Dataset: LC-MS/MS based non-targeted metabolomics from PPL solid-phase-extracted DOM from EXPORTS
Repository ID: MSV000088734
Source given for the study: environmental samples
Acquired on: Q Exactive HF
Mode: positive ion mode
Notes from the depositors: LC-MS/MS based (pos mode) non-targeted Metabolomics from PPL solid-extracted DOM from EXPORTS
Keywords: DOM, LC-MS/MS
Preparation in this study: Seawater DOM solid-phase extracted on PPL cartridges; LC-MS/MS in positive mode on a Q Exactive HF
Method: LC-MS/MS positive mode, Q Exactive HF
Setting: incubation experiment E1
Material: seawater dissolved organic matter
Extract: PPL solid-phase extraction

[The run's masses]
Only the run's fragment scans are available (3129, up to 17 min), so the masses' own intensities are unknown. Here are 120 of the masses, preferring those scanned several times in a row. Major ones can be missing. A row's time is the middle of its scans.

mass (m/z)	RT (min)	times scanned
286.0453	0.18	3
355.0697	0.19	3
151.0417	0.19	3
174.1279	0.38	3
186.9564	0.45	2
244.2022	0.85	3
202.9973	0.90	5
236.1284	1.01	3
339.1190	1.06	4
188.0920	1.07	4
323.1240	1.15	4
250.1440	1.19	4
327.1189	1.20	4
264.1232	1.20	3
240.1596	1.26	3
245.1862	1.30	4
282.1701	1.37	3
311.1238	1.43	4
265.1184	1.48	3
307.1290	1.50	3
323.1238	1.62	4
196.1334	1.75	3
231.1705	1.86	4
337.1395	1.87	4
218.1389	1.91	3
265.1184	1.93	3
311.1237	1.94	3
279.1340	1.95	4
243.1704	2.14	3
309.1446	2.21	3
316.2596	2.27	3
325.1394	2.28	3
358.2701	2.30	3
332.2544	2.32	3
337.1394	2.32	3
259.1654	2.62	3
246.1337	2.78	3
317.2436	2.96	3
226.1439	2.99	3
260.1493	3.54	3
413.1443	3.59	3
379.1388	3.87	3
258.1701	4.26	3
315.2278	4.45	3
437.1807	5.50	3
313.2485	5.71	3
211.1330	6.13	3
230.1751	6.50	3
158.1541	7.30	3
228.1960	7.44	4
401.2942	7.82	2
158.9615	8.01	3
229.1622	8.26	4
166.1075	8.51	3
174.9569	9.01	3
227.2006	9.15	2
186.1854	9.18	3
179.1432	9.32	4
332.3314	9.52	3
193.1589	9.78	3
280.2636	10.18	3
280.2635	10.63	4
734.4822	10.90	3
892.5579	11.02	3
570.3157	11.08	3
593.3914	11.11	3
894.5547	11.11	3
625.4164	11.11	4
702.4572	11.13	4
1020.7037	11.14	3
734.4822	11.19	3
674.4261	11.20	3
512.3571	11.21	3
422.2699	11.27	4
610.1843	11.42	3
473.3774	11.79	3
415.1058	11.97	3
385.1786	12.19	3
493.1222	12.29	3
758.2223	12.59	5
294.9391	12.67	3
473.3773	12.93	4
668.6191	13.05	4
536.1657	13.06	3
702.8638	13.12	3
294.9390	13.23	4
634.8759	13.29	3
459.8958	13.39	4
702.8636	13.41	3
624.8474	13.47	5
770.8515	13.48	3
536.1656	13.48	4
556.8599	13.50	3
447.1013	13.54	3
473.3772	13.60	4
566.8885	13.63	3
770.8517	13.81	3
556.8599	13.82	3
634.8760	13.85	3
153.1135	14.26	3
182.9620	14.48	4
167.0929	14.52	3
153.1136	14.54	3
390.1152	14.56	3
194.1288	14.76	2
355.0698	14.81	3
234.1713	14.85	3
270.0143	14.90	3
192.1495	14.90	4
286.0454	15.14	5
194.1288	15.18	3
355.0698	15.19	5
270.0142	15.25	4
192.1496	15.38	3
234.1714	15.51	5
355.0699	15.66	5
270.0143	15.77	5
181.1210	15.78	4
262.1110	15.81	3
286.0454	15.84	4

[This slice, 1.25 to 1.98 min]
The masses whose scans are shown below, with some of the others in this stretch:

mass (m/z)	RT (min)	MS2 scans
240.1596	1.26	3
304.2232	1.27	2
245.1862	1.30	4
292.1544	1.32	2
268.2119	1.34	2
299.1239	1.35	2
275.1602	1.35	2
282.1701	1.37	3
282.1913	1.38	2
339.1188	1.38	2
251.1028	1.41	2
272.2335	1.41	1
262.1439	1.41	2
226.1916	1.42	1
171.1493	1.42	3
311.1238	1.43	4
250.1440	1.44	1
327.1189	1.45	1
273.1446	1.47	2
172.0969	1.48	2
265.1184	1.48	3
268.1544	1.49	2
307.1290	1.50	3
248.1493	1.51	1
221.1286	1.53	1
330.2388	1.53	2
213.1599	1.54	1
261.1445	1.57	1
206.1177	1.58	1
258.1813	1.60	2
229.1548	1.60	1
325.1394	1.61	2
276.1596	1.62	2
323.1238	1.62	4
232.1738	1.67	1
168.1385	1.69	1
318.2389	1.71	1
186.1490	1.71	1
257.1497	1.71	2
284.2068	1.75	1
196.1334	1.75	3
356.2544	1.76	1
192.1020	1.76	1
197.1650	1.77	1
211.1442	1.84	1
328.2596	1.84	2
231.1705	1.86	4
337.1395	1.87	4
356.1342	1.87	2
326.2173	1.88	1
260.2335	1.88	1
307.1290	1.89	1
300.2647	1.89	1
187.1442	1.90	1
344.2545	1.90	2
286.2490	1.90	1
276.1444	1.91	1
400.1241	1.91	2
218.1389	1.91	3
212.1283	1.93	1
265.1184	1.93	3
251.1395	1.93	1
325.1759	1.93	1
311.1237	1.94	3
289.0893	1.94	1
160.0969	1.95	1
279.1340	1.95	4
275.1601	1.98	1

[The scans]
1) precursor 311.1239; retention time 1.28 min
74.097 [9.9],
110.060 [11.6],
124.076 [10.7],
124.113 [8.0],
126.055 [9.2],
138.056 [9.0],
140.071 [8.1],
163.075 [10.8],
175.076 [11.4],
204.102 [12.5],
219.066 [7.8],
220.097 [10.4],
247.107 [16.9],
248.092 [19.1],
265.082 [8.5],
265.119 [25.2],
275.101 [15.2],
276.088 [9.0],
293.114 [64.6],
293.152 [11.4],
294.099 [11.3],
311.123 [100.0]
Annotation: Composition C14H19N2O6+; not identified further. (p = 0.98).
Assigned peaks: 311.123 C14H19N2O6+ (precursor); 294.099 C14H16NO6+ (NH3 lost); 293.114 C14H17N2O5+ (H2O lost); 276.088 C14H14NO5+ (H2O + NH3 lost); 265.119 C13H17N2O4+ (CH2O2 lost); 248.092 C13H14NO4+ (CH5NO2 lost); 220.097 C12H14NO3+ (C2H5NO3 lost); 219.066 C12H11O4+ (C2H8N2O2 lost); 204.102 C12H14NO2+; 175.076 C11H11O2+; 163.075 C10H11O2+; 140.071 C7H10NO2+; 138.056 C7H8NO2+; 126.055 C6H8NO2+; 124.113 C8H14N+; 124.076 C7H10NO+; 110.060 C6H8NO+; 74.097 C4H12N+

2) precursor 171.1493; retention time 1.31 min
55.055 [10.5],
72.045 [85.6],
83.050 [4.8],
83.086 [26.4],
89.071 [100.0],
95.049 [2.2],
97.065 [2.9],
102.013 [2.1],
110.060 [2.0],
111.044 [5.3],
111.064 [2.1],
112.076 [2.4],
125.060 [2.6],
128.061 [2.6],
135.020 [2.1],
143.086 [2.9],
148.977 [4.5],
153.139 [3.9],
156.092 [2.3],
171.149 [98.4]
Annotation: Ion C9H19N2O+, likely [M+H]+ of C9H18N2O; structure open. (p = 0.89).
Ranked candidates for C9H18N2O [M+H]+: 3-Cyclohexyl-1,1-dimethylurea, CN(C)C(=O)NC1CCCCC1: 0.14; none of these: 0.86
Assigned peaks: 171.149 C9H19N2O+ (precursor); 89.071 C3H9N2O+ (C6H10 lost); 83.086 C6H11+ (C3H8N2O lost); 83.050 C5H7O+ (C4H12N2 lost); 72.045 C3H6NO+ (C6H13N lost); 55.055 C4H7+

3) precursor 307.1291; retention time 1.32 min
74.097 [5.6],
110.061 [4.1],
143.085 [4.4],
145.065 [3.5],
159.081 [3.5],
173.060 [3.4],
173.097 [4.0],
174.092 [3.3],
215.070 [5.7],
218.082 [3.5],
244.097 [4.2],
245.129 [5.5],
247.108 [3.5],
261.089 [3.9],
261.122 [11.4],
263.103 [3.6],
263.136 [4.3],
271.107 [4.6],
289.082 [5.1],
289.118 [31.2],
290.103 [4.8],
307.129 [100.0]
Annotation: Composition C15H19N2O5+; not identified further. (p = 0.95).
Assigned peaks: 307.129 C15H19N2O5+ (precursor); 290.103 C15H16NO5+ (NH3 lost); 289.118 C15H17N2O4+ (H2O lost); 263.103 C13H15N2O4+ (C2H4O lost); 261.089 C13H13N2O4+ (C2H6O lost); 247.108 C13H15N2O3+ (C2H4O2 lost); 245.129 C14H17N2O2+ (CH2O3 lost); 244.097 C14H14NO3+ (CH5NO2 lost); 218.082 C12H12NO3+ (C3H7NO2 lost); 174.092 C11H12NO+; 173.097 C12H13O+; 173.060 C11H9O2+; 159.081 C11H11O+; 145.065 C10H9O+; 143.085 C11H11+; 110.061 C6H8NO+; 74.097 C4H12N+

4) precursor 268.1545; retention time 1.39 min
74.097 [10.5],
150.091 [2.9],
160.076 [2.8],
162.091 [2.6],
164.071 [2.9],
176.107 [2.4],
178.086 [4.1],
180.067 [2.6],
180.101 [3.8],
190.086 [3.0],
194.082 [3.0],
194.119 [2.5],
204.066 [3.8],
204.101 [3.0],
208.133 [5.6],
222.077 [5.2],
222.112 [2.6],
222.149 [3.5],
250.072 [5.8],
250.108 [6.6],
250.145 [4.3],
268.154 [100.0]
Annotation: Composition C14H22NO4+; not identified further. (p = 0.98).
Assigned peaks: 268.154 C14H22NO4+ (precursor); 250.145 C14H20NO3+ (H2O lost); 222.149 C13H20NO2+ (CH2O2 lost); 194.119 C11H16NO2+ (C3H6O2 lost); 194.082 C10H12NO3+ (C4H10O lost); 190.086 C11H12NO2+; 180.067 C9H10NO3+ (C5H12O lost); 178.086 C10H12NO2+ (C4H10O2 lost); 176.107 C11H14NO+ (C3H8O3 lost); 164.071 C9H10NO2+; 162.091 C10H12NO+; 150.091 C9H12NO+; 74.097 C4H12N+

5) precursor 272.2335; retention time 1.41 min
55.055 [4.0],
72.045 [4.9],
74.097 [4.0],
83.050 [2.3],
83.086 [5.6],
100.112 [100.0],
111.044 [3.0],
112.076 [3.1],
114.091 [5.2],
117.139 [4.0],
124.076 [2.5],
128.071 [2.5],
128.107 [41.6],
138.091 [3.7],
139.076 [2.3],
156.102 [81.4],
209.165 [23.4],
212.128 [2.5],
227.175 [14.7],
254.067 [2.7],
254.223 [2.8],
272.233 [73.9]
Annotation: Ion C14H30N3O2+, likely [M+H]+ of C14H29N3O2; structure open. (p = 0.73).
Assigned peaks: 272.233 C14H30N3O2+ (precursor); 227.175 C12H23N2O2+ (C2H7N lost); 209.165 C12H21N2O+; 156.102 C8H14NO2+; 128.107 C7H14NO+; 117.139 C6H17N2+; 114.091 C6H12NO+; 100.112 C6H14N+; 83.086 C6H11+; 72.045 C3H6NO+; 55.055 C4H7+

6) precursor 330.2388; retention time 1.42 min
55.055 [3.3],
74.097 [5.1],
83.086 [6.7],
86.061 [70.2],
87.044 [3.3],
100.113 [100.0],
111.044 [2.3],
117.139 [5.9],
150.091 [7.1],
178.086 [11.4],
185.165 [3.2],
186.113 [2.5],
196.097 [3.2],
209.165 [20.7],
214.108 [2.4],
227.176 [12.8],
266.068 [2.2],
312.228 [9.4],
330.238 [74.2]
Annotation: Composition C16H32N3O4+; not identified further. (p = 0.99).
Assigned peaks: 330.238 C16H32N3O4+ (precursor); 227.176 C12H23N2O2+; 209.165 C12H21N2O+; 178.086 C10H12NO2+; 150.091 C9H12NO+; 117.139 C6H17N2+; 100.113 C6H14N+; 86.061 C4H8NO+; 83.086 C6H11+; 74.097 C4H12N+

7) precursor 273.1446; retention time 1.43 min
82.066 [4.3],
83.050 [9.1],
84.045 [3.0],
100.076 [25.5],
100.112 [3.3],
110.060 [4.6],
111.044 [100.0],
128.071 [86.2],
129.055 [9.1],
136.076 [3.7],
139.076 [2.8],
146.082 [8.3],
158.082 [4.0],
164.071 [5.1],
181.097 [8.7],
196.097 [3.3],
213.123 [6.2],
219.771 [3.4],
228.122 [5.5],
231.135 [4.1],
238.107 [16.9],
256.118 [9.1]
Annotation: Ion C12H21N2O5+, likely [M+H]+ of C12H20N2O5; structure open. (p = 0.88).
Assigned peaks: 256.118 C12H18NO5+ (NH3 lost); 238.107 C12H16NO4+ (H2O + NH3 lost); 231.135 C10H19N2O4+ (C2H2O lost); 181.097 C9H13N2O2+ (C3H8O3 lost); 164.071 C9H10NO2+; 146.082 C6H12NO3+; 129.055 C6H9O3+; 128.071 C6H10NO2+; 111.044 C6H7O2+; 110.060 C6H8NO+; 100.076 C5H10NO+; 83.050 C5H7O+; 82.066 C5H8N+

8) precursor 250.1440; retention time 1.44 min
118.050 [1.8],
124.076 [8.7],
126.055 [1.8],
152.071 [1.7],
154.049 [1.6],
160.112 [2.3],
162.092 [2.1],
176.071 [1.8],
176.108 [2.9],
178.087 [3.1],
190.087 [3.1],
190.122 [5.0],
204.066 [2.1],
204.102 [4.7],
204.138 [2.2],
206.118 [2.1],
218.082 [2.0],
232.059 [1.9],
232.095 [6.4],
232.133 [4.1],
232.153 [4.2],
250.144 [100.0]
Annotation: Composition C14H20NO3+; not identified further. (p = 0.98).
Assigned peaks: 250.144 C14H20NO3+ (precursor); 232.133 C14H18NO2+ (H2O lost); 206.118 C12H16NO2+ (C2H4O lost); 204.138 C13H18NO+ (CH2O2 lost); 204.102 C12H14NO2+ (C2H6O lost); 190.122 C12H16NO+ (C2H4O2 lost); 190.087 C11H12NO2+ (C3H8O lost); 178.087 C10H12NO2+ (C4H8O lost); 176.108 C11H14NO+ (C3H6O2 lost); 176.071 C10H10NO2+ (C4H10O lost); 162.092 C10H12NO+ (C4H8O2 lost); 160.112 C11H14N+ (C3H6O3 lost); 152.071 C8H10NO2+ (C6H10O lost); 126.055 C6H8NO2+; 124.076 C7H10NO+; 118.050 C4H8NO3+

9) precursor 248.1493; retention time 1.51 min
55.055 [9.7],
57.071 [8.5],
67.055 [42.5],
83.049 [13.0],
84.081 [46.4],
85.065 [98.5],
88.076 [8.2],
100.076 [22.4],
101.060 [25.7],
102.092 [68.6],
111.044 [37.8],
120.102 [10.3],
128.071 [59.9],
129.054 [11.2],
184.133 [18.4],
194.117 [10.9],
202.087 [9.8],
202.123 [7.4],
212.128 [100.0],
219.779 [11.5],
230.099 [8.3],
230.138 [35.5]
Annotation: Ion C11H22NO5+, likely [M+H]+ of C11H21NO5; structure open. (p = 0.98).
Assigned peaks: 212.128 C11H18NO3+ (2 H2O lost); 194.117 C11H16NO2+ (3 H2O lost); 184.133 C10H18NO2+ (CH2O2 + H2O lost); 129.054 C6H9O3+; 128.071 C6H10NO2+; 120.102 C5H14NO2+; 111.044 C6H7O2+; 102.092 C5H12NO+; 101.060 C5H9O2+; 100.076 C5H10NO+; 88.076 C4H10NO+; 85.065 C5H9O+; 84.081 C5H10N+; 83.049 C5H7O+; 67.055 C5H7+; 57.071 C4H9+; 55.055 C4H7+

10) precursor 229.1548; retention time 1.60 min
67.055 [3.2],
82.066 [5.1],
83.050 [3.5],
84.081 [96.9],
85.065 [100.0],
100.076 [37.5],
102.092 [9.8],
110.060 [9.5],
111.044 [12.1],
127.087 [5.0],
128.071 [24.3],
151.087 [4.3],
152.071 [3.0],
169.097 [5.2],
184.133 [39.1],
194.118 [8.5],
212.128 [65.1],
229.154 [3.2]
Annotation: Composition C11H21N2O3+; not identified further. (p = 1.00).
Assigned peaks: 229.154 C11H21N2O3+ (precursor); 212.128 C11H18NO3+ (NH3 lost); 194.118 C11H16NO2+ (H2O + NH3 lost); 184.133 C10H18NO2+ (CH3NO lost); 169.097 C8H13N2O2+ (C3H8O lost); 151.087 C8H11N2O+; 128.071 C6H10NO2+; 127.087 C6H11N2O+; 111.044 C6H7O2+; 110.060 C6H8NO+; 102.092 C5H12NO+; 100.076 C5H10NO+; 85.065 C5H9O+; 84.081 C5H10N+; 82.066 C5H8N+

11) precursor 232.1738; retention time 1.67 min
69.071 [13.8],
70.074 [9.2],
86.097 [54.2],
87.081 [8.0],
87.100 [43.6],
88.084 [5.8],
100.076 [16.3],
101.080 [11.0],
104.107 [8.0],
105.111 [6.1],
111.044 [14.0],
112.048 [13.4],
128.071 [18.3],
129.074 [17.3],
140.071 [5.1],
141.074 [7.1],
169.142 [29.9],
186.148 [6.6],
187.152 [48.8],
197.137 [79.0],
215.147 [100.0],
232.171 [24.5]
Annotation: Composition C11H23N2O3+; not identified further. What was isolated is the M+1 isotope of that ion.

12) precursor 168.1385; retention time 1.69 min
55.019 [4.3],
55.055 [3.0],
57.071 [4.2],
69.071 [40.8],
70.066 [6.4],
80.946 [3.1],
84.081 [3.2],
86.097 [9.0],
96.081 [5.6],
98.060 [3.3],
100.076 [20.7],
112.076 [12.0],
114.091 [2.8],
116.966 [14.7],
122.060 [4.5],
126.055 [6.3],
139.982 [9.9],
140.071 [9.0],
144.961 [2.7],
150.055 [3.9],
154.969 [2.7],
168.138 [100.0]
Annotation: Composition C10H18NO+; not identified further. (p = 1.00).
Assigned peaks: 168.138 C10H18NO+ (precursor); 114.091 C6H12NO+ (C4H6 lost); 112.076 C6H10NO+ (C4H8 lost); 100.076 C5H10NO+ (C5H8 lost); 98.060 C5H8NO+ (C5H10 lost); 96.081 C6H10N+ (C4H8O lost); 86.097 C5H12N+ (C5H6O lost); 84.081 C5H10N+ (C5H8O lost); 70.066 C4H8N+ (C6H10O lost); 69.071 C5H9+ (C5H9NO lost); 57.071 C4H9+; 55.055 C4H7+; 55.019 C3H3O+

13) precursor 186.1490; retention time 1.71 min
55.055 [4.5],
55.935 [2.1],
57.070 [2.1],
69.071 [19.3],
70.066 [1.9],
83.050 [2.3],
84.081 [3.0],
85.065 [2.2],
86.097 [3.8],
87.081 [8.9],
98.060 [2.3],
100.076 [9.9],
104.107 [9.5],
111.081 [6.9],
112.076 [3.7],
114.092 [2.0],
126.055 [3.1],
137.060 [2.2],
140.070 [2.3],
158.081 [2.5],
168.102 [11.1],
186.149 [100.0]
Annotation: Composition C10H20NO2+; not identified further. May be an in-source fragment. (p = 1.00).
Assigned peaks: 186.149 C10H20NO2+ (precursor); 114.092 C6H12NO+ (C4H8O lost); 112.076 C6H10NO+ (C4H10O lost); 111.081 C7H11O+ (C3H9NO lost); 104.107 C5H14NO+ (C5H6O lost); 100.076 C5H10NO+ (C5H10O lost); 98.060 C5H8NO+ (C5H12O lost); 87.081 C5H11O+ (C5H9NO lost); 86.097 C5H12N+; 85.065 C5H9O+; 84.081 C5H10N+; 83.050 C5H7O+; 70.066 C4H8N+; 69.071 C5H9+; 57.070 C4H9+; 55.055 C4H7+

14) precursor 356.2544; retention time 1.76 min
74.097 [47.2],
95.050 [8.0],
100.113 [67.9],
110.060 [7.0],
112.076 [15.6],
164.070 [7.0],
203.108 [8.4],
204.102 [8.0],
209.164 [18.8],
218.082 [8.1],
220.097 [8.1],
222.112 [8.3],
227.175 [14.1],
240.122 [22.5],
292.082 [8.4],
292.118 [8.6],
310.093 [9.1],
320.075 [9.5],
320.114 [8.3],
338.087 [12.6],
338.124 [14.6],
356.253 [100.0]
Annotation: Fragments with one fitting formula: 112.076 C6H10NO+, 110.060 C6H8NO+, 100.113 C6H14N+, 95.050 C6H7O+, 74.097 C4H12N+.

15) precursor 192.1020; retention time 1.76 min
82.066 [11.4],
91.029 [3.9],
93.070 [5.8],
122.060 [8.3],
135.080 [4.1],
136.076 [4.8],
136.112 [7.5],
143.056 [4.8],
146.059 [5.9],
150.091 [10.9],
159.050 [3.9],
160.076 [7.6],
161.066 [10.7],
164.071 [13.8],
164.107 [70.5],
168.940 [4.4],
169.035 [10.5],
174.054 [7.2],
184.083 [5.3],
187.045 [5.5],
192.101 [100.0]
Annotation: Precursor loses CO to 164.107, C2H4 to 164.071, CH4O to 160.076, C2H2O to 150.091. Fragments with one fitting formula: 136.112 C9H14N+, 136.076 C8H10NO+, 122.060 C7H8NO+, 93.070 C7H9+, 82.066 C5H8N+.

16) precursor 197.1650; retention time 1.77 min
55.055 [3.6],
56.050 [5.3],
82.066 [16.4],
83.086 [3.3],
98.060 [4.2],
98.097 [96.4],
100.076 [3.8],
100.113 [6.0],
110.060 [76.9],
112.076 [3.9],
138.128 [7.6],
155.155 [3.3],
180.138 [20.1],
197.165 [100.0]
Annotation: Composition C11H21N2O+; not identified further. (p = 0.99).
Assigned peaks: 197.165 C11H21N2O+ (precursor); 180.138 C11H18NO+ (NH3 lost); 138.128 C9H16N+ (C2H5NO lost); 110.060 C6H8NO+ (C5H13N lost); 100.113 C6H14N+ (C5H7NO lost); 98.097 C6H12N+ (C5H9NO lost); 98.060 C5H8NO+ (C6H13N lost); 82.066 C5H8N+; 56.050 C3H6N+

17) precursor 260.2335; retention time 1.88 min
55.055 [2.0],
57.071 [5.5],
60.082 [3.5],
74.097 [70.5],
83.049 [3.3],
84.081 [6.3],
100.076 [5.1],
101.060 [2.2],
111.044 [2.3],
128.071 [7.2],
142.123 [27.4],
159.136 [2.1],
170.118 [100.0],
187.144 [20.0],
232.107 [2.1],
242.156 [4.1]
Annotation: Ranked ion formulas (unconfirmed): C13H30N3O2+ 0.20. Fragments with one fitting formula: 142.123 C8H16NO+, 100.076 C5H10NO+, 84.081 C5H10N+, 74.097 C4H12N+, 57.071 C4H9+.

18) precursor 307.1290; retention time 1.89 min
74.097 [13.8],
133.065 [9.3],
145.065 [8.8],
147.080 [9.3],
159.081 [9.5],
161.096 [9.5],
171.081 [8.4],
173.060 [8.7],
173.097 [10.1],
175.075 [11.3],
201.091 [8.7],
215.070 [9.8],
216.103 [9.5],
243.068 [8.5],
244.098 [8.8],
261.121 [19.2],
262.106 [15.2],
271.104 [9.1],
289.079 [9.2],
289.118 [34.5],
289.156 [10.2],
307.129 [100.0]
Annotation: Ion C15H19N2O5+, likely [M+H]+ of C15H18N2O5; structure open. (p = 0.77).
Assigned peaks: 307.129 C15H19N2O5+ (precursor); 244.098 C14H14NO3+ (CH5NO2 lost); 216.103 C13H14NO2+ (C2H5NO3 lost); 215.070 C13H11O3+ (C2H8N2O2 lost); 201.091 C13H13O2+; 175.075 C11H11O2+; 173.097 C12H13O+; 173.060 C11H9O2+; 171.081 C12H11O+; 161.096 C11H13O+; 159.081 C11H11O+; 147.080 C10H11O+; 145.065 C10H9O+; 133.065 C9H9O+; 74.097 C4H12N+

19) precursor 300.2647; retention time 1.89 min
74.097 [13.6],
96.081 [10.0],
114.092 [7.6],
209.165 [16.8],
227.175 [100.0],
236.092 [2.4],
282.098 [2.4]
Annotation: Best ion formula, uncertain: C16H34N3O2+. (p = 0.67).
Assigned peaks: 227.175 C12H23N2O2+ (C4H11N lost); 114.092 C6H12NO+; 96.081 C6H10N+; 74.097 C4H12N+

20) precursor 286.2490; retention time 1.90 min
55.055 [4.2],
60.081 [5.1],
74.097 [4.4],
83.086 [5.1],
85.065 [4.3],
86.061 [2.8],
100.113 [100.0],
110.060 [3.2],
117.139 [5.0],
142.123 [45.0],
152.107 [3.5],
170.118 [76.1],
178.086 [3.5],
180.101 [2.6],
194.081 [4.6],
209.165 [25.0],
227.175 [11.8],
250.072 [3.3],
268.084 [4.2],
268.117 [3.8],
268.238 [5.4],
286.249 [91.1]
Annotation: Best ion formula, uncertain: C15H32N3O2+. (p = 0.81).
Assigned peaks: 286.249 C15H32N3O2+ (precursor); 209.165 C12H21N2O+; 170.118 C9H16NO2+; 142.123 C8H16NO+; 117.139 C6H17N2+; 100.113 C6H14N+; 85.065 C5H9O+; 83.086 C6H11+; 74.097 C4H12N+; 60.081 C3H10N+; 55.055 C4H7+

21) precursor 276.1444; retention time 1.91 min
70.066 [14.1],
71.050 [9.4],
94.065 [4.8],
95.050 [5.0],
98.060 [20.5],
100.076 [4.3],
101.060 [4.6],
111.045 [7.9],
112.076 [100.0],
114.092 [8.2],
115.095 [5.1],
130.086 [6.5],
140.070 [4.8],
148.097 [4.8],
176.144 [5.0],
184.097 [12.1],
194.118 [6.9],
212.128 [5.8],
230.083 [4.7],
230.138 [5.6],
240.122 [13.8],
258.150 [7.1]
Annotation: Ion C12H22NO6+, likely [M+H]+ of C12H21NO6; structure open. (p = 0.89).
Assigned peaks: 212.128 C11H18NO3+ (CH2O2 + H2O lost); 194.118 C11H16NO2+; 184.097 C9H14NO3+ (C3H8O3 lost); 148.097 C6H14NO3+; 140.070 C7H10NO2+; 130.086 C6H12NO2+; 114.092 C6H12NO+; 112.076 C6H10NO+; 111.045 C6H7O2+; 101.060 C5H9O2+; 100.076 C5H10NO+; 98.060 C5H8NO+; 95.050 C6H7O+; 94.065 C6H8N+; 71.050 C4H7O+; 70.066 C4H8N+

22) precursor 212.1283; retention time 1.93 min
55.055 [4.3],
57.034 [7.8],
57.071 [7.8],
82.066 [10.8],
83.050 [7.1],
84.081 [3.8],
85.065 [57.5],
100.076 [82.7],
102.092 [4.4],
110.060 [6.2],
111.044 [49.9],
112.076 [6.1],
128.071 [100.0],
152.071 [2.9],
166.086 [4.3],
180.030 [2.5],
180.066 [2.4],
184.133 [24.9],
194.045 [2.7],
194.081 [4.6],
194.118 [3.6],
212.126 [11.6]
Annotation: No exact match. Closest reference: Alaremycin 2, CC(=O)NC(C)C(=O)CCC(=O)O ([M+H-H2O]+ 170.0812), shifted by +42.0470 (+C3H6). Ion formula C11H18NO3+. The scaffold is a hypothesis.
Assigned peaks: 212.126 C11H18NO3+ (precursor); 194.118 C11H16NO2+ (H2O lost); 184.133 C10H18NO2+ (CO lost); 152.071 C8H10NO2+ (C3H8O lost); 128.071 C6H10NO2+ (C5H8O lost); 111.044 C6H7O2+; 110.060 C6H8NO+; 102.092 C5H12NO+; 100.076 C5H10NO+; 85.065 C5H9O+; 84.081 C5H10N+; 83.050 C5H7O+; 82.066 C5H8N+; 57.071 C4H9+; 55.055 C4H7+

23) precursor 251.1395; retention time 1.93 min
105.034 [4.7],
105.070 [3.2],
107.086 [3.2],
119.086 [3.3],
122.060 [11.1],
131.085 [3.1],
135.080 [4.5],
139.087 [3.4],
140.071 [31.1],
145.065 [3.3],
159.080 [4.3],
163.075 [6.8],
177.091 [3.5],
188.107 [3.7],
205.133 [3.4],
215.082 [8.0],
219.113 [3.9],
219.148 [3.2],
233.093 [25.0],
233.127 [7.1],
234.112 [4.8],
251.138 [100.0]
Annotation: Fragments with one fitting formula: 140.071 C7H10NO2+, 139.087 C7H11N2O+, 122.060 C7H8NO+, 119.086 C9H11+, 107.086 C8H11+, 105.070 C8H9+, 105.034 C7H5O+.

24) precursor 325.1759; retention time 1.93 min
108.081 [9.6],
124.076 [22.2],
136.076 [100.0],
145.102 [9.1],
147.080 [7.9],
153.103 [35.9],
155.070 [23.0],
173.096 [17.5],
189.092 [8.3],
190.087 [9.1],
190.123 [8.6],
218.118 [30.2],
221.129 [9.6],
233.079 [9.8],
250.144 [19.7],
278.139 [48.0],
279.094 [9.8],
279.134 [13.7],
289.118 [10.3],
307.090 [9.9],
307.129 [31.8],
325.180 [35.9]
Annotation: Best ion formula, uncertain: C16H25N2O5+. (p = 0.60).
Assigned peaks: 325.180 C16H25N2O5+ (precursor); 278.139 C15H20NO4+ (CH5NO lost); 250.144 C14H20NO3+ (C2H5NO2 lost); 221.129 C12H17N2O2+; 218.118 C13H16NO2+; 190.123 C12H16NO+; 190.087 C11H12NO2+; 189.092 C12H13O2+; 173.096 C12H13O+; 155.070 C8H11O3+; 153.103 C8H13N2O+; 147.080 C10H11O+; 145.102 C11H13+; 136.076 C8H10NO+; 124.076 C7H10NO+; 108.081 C7H10N+

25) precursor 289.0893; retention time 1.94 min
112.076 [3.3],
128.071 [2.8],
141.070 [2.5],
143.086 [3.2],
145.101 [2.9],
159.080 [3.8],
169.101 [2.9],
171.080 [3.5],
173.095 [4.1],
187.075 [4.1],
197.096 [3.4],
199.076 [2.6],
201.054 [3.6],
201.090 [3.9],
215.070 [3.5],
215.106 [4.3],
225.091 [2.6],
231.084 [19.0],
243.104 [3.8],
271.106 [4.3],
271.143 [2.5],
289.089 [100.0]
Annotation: Fragments with one fitting formula: 145.101 C11H13+, 143.086 C11H11+, 112.076 C6H10NO+.

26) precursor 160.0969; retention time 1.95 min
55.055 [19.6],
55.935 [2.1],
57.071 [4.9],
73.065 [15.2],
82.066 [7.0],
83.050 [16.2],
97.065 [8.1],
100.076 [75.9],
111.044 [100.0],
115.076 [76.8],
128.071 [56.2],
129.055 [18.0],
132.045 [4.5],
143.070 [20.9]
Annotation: Ion C7H14NO3+, likely [M+H]+ of C7H13NO3; structure open. (p = 0.95).
Assigned peaks: 143.070 C7H11O3+ (NH3 lost); 129.055 C6H9O3+ (CH5N lost); 128.071 C6H10NO2+ (CH4O lost); 115.076 C6H11O2+ (CH3NO lost); 111.044 C6H7O2+; 100.076 C5H10NO+ (C2H4O2 lost); 97.065 C6H9O+ (CH5NO2 lost); 83.050 C5H7O+ (C2H7NO2 lost); 82.066 C5H8N+ (C2H6O3 lost); 73.065 C4H9O+ (C3H5NO2 lost); 57.071 C4H9+; 55.055 C4H7+

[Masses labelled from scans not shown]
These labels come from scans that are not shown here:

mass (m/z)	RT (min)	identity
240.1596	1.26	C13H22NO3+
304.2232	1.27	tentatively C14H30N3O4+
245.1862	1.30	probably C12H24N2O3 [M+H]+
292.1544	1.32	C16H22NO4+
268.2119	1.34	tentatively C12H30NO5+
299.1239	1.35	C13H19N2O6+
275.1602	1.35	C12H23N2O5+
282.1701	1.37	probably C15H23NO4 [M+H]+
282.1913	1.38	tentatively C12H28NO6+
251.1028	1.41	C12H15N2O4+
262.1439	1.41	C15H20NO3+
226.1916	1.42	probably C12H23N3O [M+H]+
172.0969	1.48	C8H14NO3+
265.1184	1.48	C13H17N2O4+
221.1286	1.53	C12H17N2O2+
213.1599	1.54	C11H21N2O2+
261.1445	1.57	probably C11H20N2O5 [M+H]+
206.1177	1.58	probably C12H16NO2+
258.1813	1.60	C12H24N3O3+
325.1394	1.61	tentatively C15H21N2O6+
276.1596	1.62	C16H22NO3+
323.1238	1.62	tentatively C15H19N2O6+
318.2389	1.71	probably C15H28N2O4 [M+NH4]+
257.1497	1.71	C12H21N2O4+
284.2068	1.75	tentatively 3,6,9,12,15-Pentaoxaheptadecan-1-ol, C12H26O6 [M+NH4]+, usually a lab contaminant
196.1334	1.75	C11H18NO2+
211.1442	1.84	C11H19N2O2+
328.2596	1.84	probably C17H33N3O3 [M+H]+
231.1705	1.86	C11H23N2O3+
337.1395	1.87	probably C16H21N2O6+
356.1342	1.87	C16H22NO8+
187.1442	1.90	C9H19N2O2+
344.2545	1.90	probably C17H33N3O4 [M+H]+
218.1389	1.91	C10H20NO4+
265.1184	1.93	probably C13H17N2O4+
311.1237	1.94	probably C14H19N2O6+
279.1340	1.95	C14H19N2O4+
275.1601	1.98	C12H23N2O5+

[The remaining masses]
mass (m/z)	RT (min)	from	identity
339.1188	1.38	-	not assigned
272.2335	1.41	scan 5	probably C14H29N3O2 [M+H]+
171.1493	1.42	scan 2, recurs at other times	probably C9H18N2O [M+H]+ (perhaps background, or a peak's tail)
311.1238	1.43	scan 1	C14H19N2O6+
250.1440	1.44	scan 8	C14H20NO3+
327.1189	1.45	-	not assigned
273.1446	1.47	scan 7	probably C12H20N2O5 [M+H]+
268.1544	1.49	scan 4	C14H22NO4+
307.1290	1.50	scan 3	C15H19N2O5+
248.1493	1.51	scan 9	probably C11H21NO5 [M+H]+
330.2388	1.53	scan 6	C16H32N3O4+
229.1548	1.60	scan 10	C11H21N2O3+
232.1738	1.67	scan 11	perhaps an isotope peak of C11H23N2O3+
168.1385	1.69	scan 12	C10H18NO+
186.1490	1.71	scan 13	C10H20NO2+
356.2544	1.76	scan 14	not assigned
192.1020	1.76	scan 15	not assigned
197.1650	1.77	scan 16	C11H21N2O+
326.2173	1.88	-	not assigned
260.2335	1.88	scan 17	not assigned
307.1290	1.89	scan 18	probably C15H18N2O5 [M+H]+
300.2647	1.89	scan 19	tentatively C16H34N3O2+
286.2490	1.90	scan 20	tentatively C15H32N3O2+
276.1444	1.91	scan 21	probably C12H21NO6 [M+H]+
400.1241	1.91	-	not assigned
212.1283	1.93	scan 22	C11H18NO3+
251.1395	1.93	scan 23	not assigned
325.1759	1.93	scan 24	tentatively C16H25N2O5+
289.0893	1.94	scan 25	not assigned
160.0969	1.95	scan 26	probably C7H13NO3 [M+H]+